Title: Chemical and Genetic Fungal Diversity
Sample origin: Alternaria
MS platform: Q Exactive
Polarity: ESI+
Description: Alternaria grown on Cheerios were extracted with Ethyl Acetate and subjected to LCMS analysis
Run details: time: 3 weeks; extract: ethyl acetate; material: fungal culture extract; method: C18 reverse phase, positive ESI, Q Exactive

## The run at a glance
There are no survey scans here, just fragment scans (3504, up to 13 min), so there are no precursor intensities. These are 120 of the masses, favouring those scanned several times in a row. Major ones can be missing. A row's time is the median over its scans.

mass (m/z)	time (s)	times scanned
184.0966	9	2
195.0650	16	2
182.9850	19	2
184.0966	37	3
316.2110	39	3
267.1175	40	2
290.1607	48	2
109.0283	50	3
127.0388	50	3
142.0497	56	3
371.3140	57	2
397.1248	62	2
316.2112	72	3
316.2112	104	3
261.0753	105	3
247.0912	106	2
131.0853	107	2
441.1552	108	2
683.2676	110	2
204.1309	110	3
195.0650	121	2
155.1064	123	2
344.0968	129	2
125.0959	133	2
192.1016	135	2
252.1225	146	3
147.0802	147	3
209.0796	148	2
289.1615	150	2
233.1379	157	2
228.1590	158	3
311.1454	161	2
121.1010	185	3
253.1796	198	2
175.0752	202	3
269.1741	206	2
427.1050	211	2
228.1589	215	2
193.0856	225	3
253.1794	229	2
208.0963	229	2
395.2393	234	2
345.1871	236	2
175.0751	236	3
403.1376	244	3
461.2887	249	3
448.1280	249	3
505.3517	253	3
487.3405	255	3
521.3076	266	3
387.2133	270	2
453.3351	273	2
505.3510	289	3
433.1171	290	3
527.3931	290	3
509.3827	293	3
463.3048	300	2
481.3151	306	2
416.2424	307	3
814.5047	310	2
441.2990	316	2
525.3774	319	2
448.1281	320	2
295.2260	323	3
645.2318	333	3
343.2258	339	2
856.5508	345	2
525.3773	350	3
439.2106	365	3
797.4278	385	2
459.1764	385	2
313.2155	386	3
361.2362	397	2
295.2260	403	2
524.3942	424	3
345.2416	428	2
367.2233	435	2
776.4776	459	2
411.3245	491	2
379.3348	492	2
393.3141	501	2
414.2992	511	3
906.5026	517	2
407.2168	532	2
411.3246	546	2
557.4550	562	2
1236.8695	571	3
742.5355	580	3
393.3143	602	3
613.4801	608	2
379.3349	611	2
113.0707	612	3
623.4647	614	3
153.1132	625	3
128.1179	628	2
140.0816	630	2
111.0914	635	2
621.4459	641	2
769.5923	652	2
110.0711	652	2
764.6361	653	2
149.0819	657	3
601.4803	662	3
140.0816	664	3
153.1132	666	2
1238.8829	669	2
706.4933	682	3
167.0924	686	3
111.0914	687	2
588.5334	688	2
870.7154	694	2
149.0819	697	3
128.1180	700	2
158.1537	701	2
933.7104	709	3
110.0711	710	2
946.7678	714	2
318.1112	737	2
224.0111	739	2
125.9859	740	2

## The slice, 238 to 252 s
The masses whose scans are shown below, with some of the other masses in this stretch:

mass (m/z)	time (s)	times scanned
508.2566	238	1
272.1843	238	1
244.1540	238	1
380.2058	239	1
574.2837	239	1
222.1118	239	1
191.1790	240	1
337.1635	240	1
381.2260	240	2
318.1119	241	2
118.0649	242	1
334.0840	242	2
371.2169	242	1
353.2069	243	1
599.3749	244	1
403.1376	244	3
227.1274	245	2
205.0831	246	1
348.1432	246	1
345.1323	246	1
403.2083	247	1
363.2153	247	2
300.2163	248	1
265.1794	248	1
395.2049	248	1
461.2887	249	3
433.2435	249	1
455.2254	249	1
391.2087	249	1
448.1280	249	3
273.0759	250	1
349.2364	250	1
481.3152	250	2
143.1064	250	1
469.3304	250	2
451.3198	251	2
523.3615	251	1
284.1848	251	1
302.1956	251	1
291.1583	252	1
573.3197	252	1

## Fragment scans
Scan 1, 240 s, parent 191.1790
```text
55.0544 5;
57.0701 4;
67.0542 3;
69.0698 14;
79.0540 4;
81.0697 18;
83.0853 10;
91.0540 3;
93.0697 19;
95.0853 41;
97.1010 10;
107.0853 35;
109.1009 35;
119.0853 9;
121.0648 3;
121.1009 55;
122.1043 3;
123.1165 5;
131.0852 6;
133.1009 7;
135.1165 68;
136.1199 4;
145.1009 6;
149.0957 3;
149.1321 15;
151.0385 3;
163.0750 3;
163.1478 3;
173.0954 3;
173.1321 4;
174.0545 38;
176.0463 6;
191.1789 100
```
Composition C14H23+; not identified further.
Annotated peaks: 55.0544 C4H7+ loss of C10H16; 57.0701 C4H9+ loss of C10H14; 67.0542 C5H7+ loss of C9H16; 69.0698 C5H9+ loss of C9H14; 79.0540 C6H7+ loss of C8H16; 81.0697 C6H9+ loss of C8H14; 83.0853 C6H11+ loss of C8H12; 91.0540 C7H7+ loss of C7H16; 93.0697 C7H9+ loss of C7H14; 95.0853 C7H11+ loss of C7H12; 97.1010 C7H13+ loss of C7H10; 107.0853 C8H11+ loss of C6H12; 109.1009 C8H13+ loss of C6H10; 119.0853 C9H11+ loss of C5H12; 123.1165 C9H15+ loss of C5H8; 133.1009 C10H13+ loss of C4H10; 135.1165 C10H15+ loss of C4H8; 149.1321 C11H17+ loss of C3H6; 163.1478 C12H19+ loss of C2H4; 191.1789 C14H23+ (precursor)

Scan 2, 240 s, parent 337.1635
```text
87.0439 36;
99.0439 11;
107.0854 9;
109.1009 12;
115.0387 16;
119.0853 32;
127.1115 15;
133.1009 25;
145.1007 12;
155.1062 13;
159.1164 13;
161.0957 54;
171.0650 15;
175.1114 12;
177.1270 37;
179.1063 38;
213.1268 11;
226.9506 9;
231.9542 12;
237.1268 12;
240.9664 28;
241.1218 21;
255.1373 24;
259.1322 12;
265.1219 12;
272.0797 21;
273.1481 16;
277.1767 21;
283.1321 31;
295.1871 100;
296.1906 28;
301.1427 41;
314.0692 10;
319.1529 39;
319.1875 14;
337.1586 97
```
Mass differences fit H2O to 319.1529, 2 H2O to 301.1427, 3 H2O to 283.1321, CH2O2 + H2O to 273.1481. Low-mass fragments fit 171.0650 C8H11O4+, 159.1164 C12H15+, 155.1062 C9H15O2+, 145.1007 C11H13+, 133.1009 C10H13+, 127.1115 C8H15O+, 119.0853 C9H11+, 115.0387 C5H7O3+, 109.1009 C8H13+, 107.0854 C8H11+, 99.0439 C5H7O2+, 87.0439 C4H7O2+.

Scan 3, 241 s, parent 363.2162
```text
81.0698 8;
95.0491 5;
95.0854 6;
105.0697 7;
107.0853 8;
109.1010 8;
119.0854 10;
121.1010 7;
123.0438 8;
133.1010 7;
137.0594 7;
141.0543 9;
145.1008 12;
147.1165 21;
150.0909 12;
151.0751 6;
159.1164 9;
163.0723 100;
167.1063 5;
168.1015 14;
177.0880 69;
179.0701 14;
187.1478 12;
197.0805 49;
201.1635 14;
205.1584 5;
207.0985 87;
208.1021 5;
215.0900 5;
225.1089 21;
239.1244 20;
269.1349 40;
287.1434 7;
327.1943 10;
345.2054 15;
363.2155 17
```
Ion C21H31O5+, likely [M+H]+ of C21H30O5; structure open. Much of the strong signal is not assigned to this ion.

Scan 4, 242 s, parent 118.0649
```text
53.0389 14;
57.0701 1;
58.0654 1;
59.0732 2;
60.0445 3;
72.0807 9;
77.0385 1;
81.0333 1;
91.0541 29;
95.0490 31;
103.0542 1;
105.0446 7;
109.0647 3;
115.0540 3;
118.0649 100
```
Composition C8H8N+; not identified further.

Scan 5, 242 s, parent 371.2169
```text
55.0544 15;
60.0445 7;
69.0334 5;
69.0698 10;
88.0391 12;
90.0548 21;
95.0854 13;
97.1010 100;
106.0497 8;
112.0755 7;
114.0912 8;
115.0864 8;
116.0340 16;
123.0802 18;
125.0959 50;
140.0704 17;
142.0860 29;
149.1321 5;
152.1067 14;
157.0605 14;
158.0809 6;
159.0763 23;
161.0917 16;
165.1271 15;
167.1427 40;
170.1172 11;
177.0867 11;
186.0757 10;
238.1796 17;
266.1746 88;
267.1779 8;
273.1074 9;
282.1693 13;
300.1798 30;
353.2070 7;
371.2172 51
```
Composition C18H31N2O6+; not identified further. Another ion of the same compound would help confirm this.
Annotated peaks: 55.0544 C4H7+; 60.0445 C2H6NO+; 69.0334 C4H5O+; 69.0698 C5H9+; 88.0391 C3H6NO2+; 90.0548 C3H8NO2+; 95.0854 C7H11+; 97.1010 C7H13+; 106.0497 C3H8NO3+; 112.0755 C6H10NO+; 114.0912 C6H12NO+; 115.0864 C5H11N2O+; 116.0340 C4H6NO3+; 123.0802 C8H11O+; 125.0959 C8H13O+; 140.0704 C7H10NO2+; 142.0860 C7H12NO2+; 149.1321 C11H17+; 152.1067 C9H14NO+; 157.0605 C6H9N2O3+; 158.0809 C7H12NO3+; 159.0763 C6H11N2O3+; 161.0917 C6H13N2O3+; 165.1271 C11H17O+; 167.1427 C11H19O+; 170.1172 C9H16NO2+; 177.0867 C6H13N2O4+ loss of C12H18O2; 186.0757 C8H12NO4+ loss of C10H19NO2; 238.1796 C14H24NO2+ loss of C4H7NO4; 266.1746 C15H24NO3+ loss of C3H7NO3; 273.1074 C11H17N2O6+ loss of C7H14; 282.1693 C15H24NO4+ loss of C3H7NO2; 300.1798 C15H26NO5+ loss of C3H5NO; 353.2070 C18H29N2O5+ loss of H2O; 371.2172 C18H31N2O6+ (precursor)

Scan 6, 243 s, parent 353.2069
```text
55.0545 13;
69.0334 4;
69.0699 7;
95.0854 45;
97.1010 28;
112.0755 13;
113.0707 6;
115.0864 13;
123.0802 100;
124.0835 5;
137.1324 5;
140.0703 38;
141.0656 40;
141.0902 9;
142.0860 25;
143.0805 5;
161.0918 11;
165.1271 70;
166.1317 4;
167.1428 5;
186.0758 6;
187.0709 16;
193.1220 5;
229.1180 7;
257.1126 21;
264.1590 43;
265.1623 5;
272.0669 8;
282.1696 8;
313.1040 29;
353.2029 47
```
Composition C18H29N2O5+; not identified further.
Annotated peaks: 55.0545 C4H7+; 69.0334 C4H5O+; 69.0699 C5H9+; 95.0854 C7H11+; 97.1010 C7H13+; 112.0755 C6H10NO+; 113.0707 C5H9N2O+; 115.0864 C5H11N2O+; 123.0802 C8H11O+; 137.1324 C10H17+; 140.0703 C7H10NO2+; 141.0656 C6H9N2O2+; 141.0902 C8H13O2+; 142.0860 C7H12NO2+; 143.0805 C6H11N2O2+; 161.0918 C6H13N2O3+ loss of C12H16O2; 165.1271 C11H17O+ loss of C7H12N2O4; 167.1428 C11H19O+ loss of C7H10N2O4; 186.0758 C8H12NO4+ loss of C10H17NO; 187.0709 C7H11N2O4+ loss of C11H18O; 193.1220 C12H17O2+ loss of C6H12N2O3; 229.1180 C10H17N2O4+ loss of C8H12O; 257.1126 C11H17N2O5+ loss of C7H12; 264.1590 C15H22NO3+ loss of C3H7NO2; 282.1696 C15H24NO4+ loss of C3H5NO; 353.2029 C18H29N2O5+ (precursor)

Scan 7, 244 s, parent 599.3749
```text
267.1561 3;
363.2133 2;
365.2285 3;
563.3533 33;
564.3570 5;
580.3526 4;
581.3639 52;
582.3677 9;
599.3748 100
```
Mass differences fit H2O to 581.3639, 2 H2O to 563.3533.

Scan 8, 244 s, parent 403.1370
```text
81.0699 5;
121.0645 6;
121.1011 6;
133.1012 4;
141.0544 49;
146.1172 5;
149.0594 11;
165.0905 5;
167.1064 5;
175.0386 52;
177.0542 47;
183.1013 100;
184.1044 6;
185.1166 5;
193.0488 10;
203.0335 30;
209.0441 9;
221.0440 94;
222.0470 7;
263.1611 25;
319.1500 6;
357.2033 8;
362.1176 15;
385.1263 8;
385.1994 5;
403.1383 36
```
Ion C21H23O8+, likely [M+H]+ of C21H22O8; structure open.
Annotated peaks: 81.0699 C6H9+; 121.0645 C8H9O+; 133.1012 C10H13+; 141.0544 C7H9O3+; 149.0594 C9H9O2+; 165.0905 C10H13O2+; 167.1064 C10H15O2+; 175.0386 C10H7O3+; 177.0542 C10H9O3+; 183.1013 C10H15O3+; 185.1166 C10H17O3+; 193.0488 C10H9O4+; 203.0335 C11H7O4+; 209.0441 C10H9O5+ loss of C11H14O3; 221.0440 C11H9O5+ loss of C10H14O3; 385.1263 C21H21O7+ loss of H2O; 403.1383 C21H23O8+ (precursor)

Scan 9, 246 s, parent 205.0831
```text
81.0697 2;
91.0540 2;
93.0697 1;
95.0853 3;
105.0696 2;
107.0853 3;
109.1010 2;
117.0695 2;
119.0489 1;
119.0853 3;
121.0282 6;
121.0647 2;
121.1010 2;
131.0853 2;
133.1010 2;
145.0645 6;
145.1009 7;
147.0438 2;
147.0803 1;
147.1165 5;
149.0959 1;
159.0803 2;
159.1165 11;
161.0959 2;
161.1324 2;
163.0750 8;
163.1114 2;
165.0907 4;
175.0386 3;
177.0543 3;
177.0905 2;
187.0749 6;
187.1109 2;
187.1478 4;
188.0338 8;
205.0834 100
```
Composition C10H14NaO3+; not identified further. Another ion of the same compound would help confirm this.

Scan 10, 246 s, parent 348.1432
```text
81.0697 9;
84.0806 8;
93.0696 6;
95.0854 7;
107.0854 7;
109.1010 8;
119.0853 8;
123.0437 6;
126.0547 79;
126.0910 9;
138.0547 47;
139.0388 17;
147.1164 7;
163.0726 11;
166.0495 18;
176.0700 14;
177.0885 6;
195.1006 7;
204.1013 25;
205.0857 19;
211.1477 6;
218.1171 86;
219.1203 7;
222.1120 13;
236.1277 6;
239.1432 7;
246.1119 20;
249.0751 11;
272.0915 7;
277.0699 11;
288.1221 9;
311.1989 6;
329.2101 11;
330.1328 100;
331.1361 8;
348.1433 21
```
Ion C18H22NO6+, likely [M+H]+ of C18H21NO6; structure open.
Annotated peaks: 81.0697 C6H9+; 84.0806 C5H10N+; 93.0696 C7H9+; 95.0854 C7H11+; 107.0854 C8H11+; 109.1010 C8H13+; 119.0853 C9H11+; 123.0437 C7H7O2+; 126.0547 C6H8NO2+; 126.0910 C7H12NO+; 138.0547 C7H8NO2+; 139.0388 C7H7O3+; 147.1164 C11H15+; 166.0495 C8H8NO3+ loss of C10H14O3; 176.0700 C10H10NO2+ loss of C8H12O4; 195.1006 C11H15O3+ loss of C7H7NO3; 204.1013 C12H14NO2+ loss of C6H8O4; 205.0857 C12H13O3+ loss of C6H9NO3; 211.1477 C16H19+ loss of C2H3NO6; 218.1171 C13H16NO2+ loss of C5H6O4; 222.1120 C12H16NO3+ loss of C6H6O3; 236.1277 C13H18NO3+ loss of C5H4O3; 239.1432 C17H19O+ loss of CH3NO5; 246.1119 C14H16NO3+ loss of C4H6O3; 249.0751 C13H13O5+ loss of C5H9NO; 272.0915 C15H14NO4+ loss of C3H8O2; 277.0699 C14H13O6+ loss of C4H9N; 288.1221 C16H18NO4+ loss of C2H4O2; 330.1328 C18H20NO5+ loss of H2O; 348.1433 C18H22NO6+ (precursor)

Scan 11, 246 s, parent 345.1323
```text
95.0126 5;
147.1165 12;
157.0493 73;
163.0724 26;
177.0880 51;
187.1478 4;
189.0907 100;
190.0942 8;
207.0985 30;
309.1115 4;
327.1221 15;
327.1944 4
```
Composition C19H21O6+; not identified further.
Annotated peaks: 95.0126 C5H3O2+; 147.1165 C11H15+ loss of C8H6O6; 157.0493 C7H9O4+ loss of C12H12O2; 189.0907 C12H13O2+ loss of C7H8O4; 309.1115 C19H17O4+ loss of 2 H2O; 327.1221 C19H19O5+ loss of H2O

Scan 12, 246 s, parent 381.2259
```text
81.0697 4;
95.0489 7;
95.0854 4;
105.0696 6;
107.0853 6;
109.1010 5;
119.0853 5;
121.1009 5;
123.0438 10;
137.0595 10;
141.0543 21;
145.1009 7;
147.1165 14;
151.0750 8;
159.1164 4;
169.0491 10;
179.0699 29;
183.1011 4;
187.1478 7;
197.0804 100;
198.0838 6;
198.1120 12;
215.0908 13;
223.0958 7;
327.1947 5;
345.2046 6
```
Composition C21H33O6+; not identified further.
Annotated peaks: 81.0697 C6H9+; 95.0489 C6H7O+; 95.0854 C7H11+; 105.0696 C8H9+; 107.0853 C8H11+; 109.1010 C8H13+; 119.0853 C9H11+; 123.0438 C7H7O2+; 137.0595 C8H9O2+; 141.0543 C7H9O3+; 145.1009 C11H13+; 147.1165 C11H15+; 151.0750 C9H11O2+; 159.1164 C12H15+; 169.0491 C8H9O4+; 179.0699 C10H11O3+; 183.1011 C10H15O3+ loss of C11H18O3; 187.1478 C14H19+ loss of C7H14O6; 197.0804 C10H13O4+ loss of C11H20O2; 215.0908 C10H15O5+ loss of C11H18O; 223.0958 C12H15O4+ loss of C9H18O2; 327.1947 C21H27O3+ loss of 3 H2O; 345.2046 C21H29O4+ loss of 2 H2O

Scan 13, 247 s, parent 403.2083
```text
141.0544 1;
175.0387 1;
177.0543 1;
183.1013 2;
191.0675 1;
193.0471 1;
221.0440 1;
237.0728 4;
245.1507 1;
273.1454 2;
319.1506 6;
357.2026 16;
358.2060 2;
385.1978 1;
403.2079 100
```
Ion C21H32NaO6+, likely [M+Na]+ of C21H32O6; structure open.
Annotated peaks: 141.0544 C7H9O3+; 175.0387 C10H7O3+; 177.0543 C10H9O3+; 183.1013 C10H15O3+; 191.0675 C9H12NaO3+; 193.0471 C8H10NaO4+; 221.0440 C11H9O5+; 237.0728 C10H14NaO5+ loss of C11H18O; 245.1507 C14H22NaO2+ loss of C7H10O4; 273.1454 C15H22NaO3+ loss of C6H10O3; 319.1506 C16H24NaO5+ loss of C5H8O; 357.2026 C20H30NaO4+ loss of CH2O2; 385.1978 C21H30NaO5+ loss of H2O; 403.2079 C21H32NaO6+ (precursor)

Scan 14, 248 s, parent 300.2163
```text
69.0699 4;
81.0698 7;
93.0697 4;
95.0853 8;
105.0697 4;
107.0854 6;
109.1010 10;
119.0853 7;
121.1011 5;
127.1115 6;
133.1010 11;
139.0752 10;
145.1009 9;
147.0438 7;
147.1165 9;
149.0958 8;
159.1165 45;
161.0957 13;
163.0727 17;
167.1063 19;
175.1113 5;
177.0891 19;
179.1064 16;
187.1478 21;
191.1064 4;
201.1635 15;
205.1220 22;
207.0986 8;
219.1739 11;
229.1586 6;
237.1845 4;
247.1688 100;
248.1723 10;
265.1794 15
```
Ion C16H30NO4+, likely [M+NH4]+ of C16H26O4; structure open.
Annotated peaks: 69.0699 C5H9+; 81.0698 C6H9+; 93.0697 C7H9+; 95.0853 C7H11+; 105.0697 C8H9+; 107.0854 C8H11+ loss of C8H19NO4; 109.1010 C8H13+ loss of C8H17NO4; 119.0853 C9H11+; 127.1115 C8H15O+ loss of C8H15NO3; 133.1010 C10H13+; 139.0752 C8H11O2+ loss of C8H19NO2; 145.1009 C11H13+; 147.0438 C9H7O2+; 147.1165 C11H15+; 149.0958 C10H13O+; 159.1165 C12H15+; 161.0957 C11H13O+; 167.1063 C10H15O2+ loss of C6H15NO2; 187.1478 C14H19+; 201.1635 C15H21+; 205.1220 C13H17O2+; 219.1739 C15H23O+; 229.1586 C16H21O+; 237.1845 C15H25O2+ loss of CH5NO2; 247.1688 C16H23O2+ loss of 2 H2O + NH3; 265.1794 C16H25O3+ loss of H2O + NH3
Candidates for C16H26O4 [M+NH4]+, with the chance of each: CC12CCC3C(C)(C)C(O)CC(O)C3(C)C1CC(=O)O2 (11%); CC12CC(O)C3C(C)(C)C(O)CCC3(C)C1CC(=O)O2 (6%); something else (83%)

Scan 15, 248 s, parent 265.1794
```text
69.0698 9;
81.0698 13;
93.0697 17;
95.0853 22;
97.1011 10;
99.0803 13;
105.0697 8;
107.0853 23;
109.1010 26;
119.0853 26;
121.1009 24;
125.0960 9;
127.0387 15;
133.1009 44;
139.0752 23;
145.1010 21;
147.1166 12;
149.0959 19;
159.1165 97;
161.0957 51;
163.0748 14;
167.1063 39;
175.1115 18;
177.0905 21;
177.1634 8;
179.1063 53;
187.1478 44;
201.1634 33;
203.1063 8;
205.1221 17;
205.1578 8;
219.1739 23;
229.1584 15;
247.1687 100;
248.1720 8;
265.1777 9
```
Elutes with scan 14, and the two masses fit one molecule, C16H26O4, as [M+NH4]+ there and [M+H-H2O]+ here. So this ion is probably C16H25O3+.
Annotated peaks: 69.0698 C5H9+ loss of C11H16O3; 81.0698 C6H9+ loss of C10H16O3; 93.0697 C7H9+ loss of C9H16O3; 95.0853 C7H11+ loss of C9H14O3; 97.1011 C7H13+ loss of C9H12O3; 99.0803 C6H11O+ loss of C10H14O2; 105.0697 C8H9+ loss of C8H16O3; 107.0853 C8H11+ loss of C8H14O3; 109.1010 C8H13+ loss of C8H12O3; 119.0853 C9H11+ loss of C7H14O3; 125.0960 C8H13O+ loss of C8H12O2; 127.0387 C6H7O3+ loss of C10H18; 133.1009 C10H13+ loss of C6H12O3; 139.0752 C8H11O2+ loss of C8H14O; 145.1010 C11H13+ loss of C5H12O3; 147.1166 C11H15+ loss of C5H10O3; 149.0959 C10H13O+ loss of C6H12O2; 159.1165 C12H15+ loss of C4H10O3; 161.0957 C11H13O+ loss of C5H12O2; 163.0748 C10H11O2+ loss of C6H14O; 167.1063 C10H15O2+ loss of C6H10O; 175.1115 C12H15O+ loss of C4H10O2; 177.0905 C11H13O2+ loss of C5H12O; 177.1634 C13H21+ loss of C3H4O3; 179.1063 C11H15O2+ loss of C5H10O; 187.1478 C14H19+ loss of C2H6O3; 201.1634 C15H21+ loss of CH2O2 + H2O; 203.1063 C13H15O2+; 205.1221 C13H17O2+ loss of C3H8O; 205.1578 C14H21O+ loss of C2H4O2; 219.1739 C15H23O+ loss of CH2O2; 229.1584 C16H21O+ loss of 2 H2O; 247.1687 C16H23O2+ loss of H2O; 265.1777 C16H25O3+ (precursor)

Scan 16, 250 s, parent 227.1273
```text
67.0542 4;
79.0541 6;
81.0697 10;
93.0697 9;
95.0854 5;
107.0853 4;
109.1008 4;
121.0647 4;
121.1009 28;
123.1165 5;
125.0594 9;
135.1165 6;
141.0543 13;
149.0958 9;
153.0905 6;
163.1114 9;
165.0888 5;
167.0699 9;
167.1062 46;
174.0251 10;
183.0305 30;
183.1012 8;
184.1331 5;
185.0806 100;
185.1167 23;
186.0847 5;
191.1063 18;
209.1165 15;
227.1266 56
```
Ion C12H19O4+, likely [M+H]+ of C12H18O4; structure open.
Annotated peaks: 67.0542 C5H7+ loss of C7H12O4; 79.0541 C6H7+ loss of C6H12O4; 81.0697 C6H9+ loss of C6H10O4; 93.0697 C7H9+ loss of C5H10O4; 95.0854 C7H11+ loss of C5H8O4; 107.0853 C8H11+ loss of C4H8O4; 109.1008 C8H13+ loss of C4H6O4; 121.0647 C8H9O+ loss of C4H10O3; 123.1165 C9H15+ loss of C3H4O4; 125.0594 C7H9O2+ loss of C5H10O2; 135.1165 C10H15+ loss of C2H4O4; 141.0543 C7H9O3+ loss of C5H10O; 149.0958 C10H13O+ loss of C2H6O3; 153.0905 C9H13O2+ loss of C3H6O2; 163.1114 C11H15O+ loss of CH2O2 + H2O; 167.0699 C9H11O3+ loss of C3H8O; 167.1062 C10H15O2+ loss of C2H4O2; 183.1012 C10H15O3+ loss of C2H4O; 185.0806 C9H13O4+ loss of C3H6; 185.1167 C10H17O3+ loss of C2H2O; 191.1063 C12H15O2+ loss of 2 H2O; 209.1165 C12H17O3+ loss of H2O; 227.1266 C12H19O4+ (precursor)

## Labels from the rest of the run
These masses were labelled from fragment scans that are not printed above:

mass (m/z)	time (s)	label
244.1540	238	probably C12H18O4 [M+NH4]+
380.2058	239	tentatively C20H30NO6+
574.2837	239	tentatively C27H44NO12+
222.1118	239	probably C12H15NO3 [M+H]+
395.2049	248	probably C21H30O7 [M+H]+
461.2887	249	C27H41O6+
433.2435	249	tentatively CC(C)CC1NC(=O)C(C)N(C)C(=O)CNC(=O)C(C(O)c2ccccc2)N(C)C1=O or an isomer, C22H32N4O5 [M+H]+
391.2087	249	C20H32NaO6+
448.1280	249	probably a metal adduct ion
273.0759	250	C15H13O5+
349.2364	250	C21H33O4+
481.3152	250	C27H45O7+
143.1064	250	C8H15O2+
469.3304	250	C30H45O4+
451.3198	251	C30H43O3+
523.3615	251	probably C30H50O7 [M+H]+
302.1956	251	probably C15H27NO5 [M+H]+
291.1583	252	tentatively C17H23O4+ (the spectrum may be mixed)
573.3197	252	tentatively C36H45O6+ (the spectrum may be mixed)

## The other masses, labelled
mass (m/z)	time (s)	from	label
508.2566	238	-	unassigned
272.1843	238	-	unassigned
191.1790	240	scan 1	C14H23+
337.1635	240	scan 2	unassigned
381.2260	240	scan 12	C21H33O6+
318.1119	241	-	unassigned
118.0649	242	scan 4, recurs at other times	probably C8H8N+ (perhaps background, or a peak's tail)
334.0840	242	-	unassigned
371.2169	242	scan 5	probably C18H31N2O6+
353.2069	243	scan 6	C18H29N2O5+
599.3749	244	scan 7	unassigned
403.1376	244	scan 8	probably C21H22O8 [M+H]+
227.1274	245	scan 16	probably C12H18O4 [M+H]+
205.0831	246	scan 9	probably C10H14NaO3+
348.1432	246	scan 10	probably C18H21NO6 [M+H]+
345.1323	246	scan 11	C19H21O6+
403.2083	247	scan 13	probably C21H32O6 [M+Na]+
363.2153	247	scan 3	probably C21H30O5 [M+H]+ (the spectrum may be mixed)
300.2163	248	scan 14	probably C16H26O4 [M+NH4]+
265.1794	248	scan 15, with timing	probably [M+H-H2O]+ of the molecule that gives 300.2163 (C16H26O4)
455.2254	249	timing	probably [M+Na]+ of the molecule that gives 433.2435 (C22H32N4O5)
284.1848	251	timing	probably [M+H-H2O]+ of the molecule that gives 302.1956 (C15H27NO5)

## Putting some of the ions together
- At 248 s, 2 masses probably come from one molecule, C16H26O4: 300.2163 [M+NH4]+ and 265.1794 [M+H-H2O]+.
- At 249 s, 2 masses probably come from one molecule, tentatively CC(C)CC1NC(=O)C(C)N(C)C(=O)CNC(=O)C(C(O)c2ccccc2)N(C)C1=O or an isomer (C22H32N4O5): 433.2435 [M+H]+ and 455.2254 [M+Na]+.
- At 251 s, 2 masses probably come from one molecule, C15H27NO5: 302.1956 [M+H]+ and 284.1848 [M+H-H2O]+.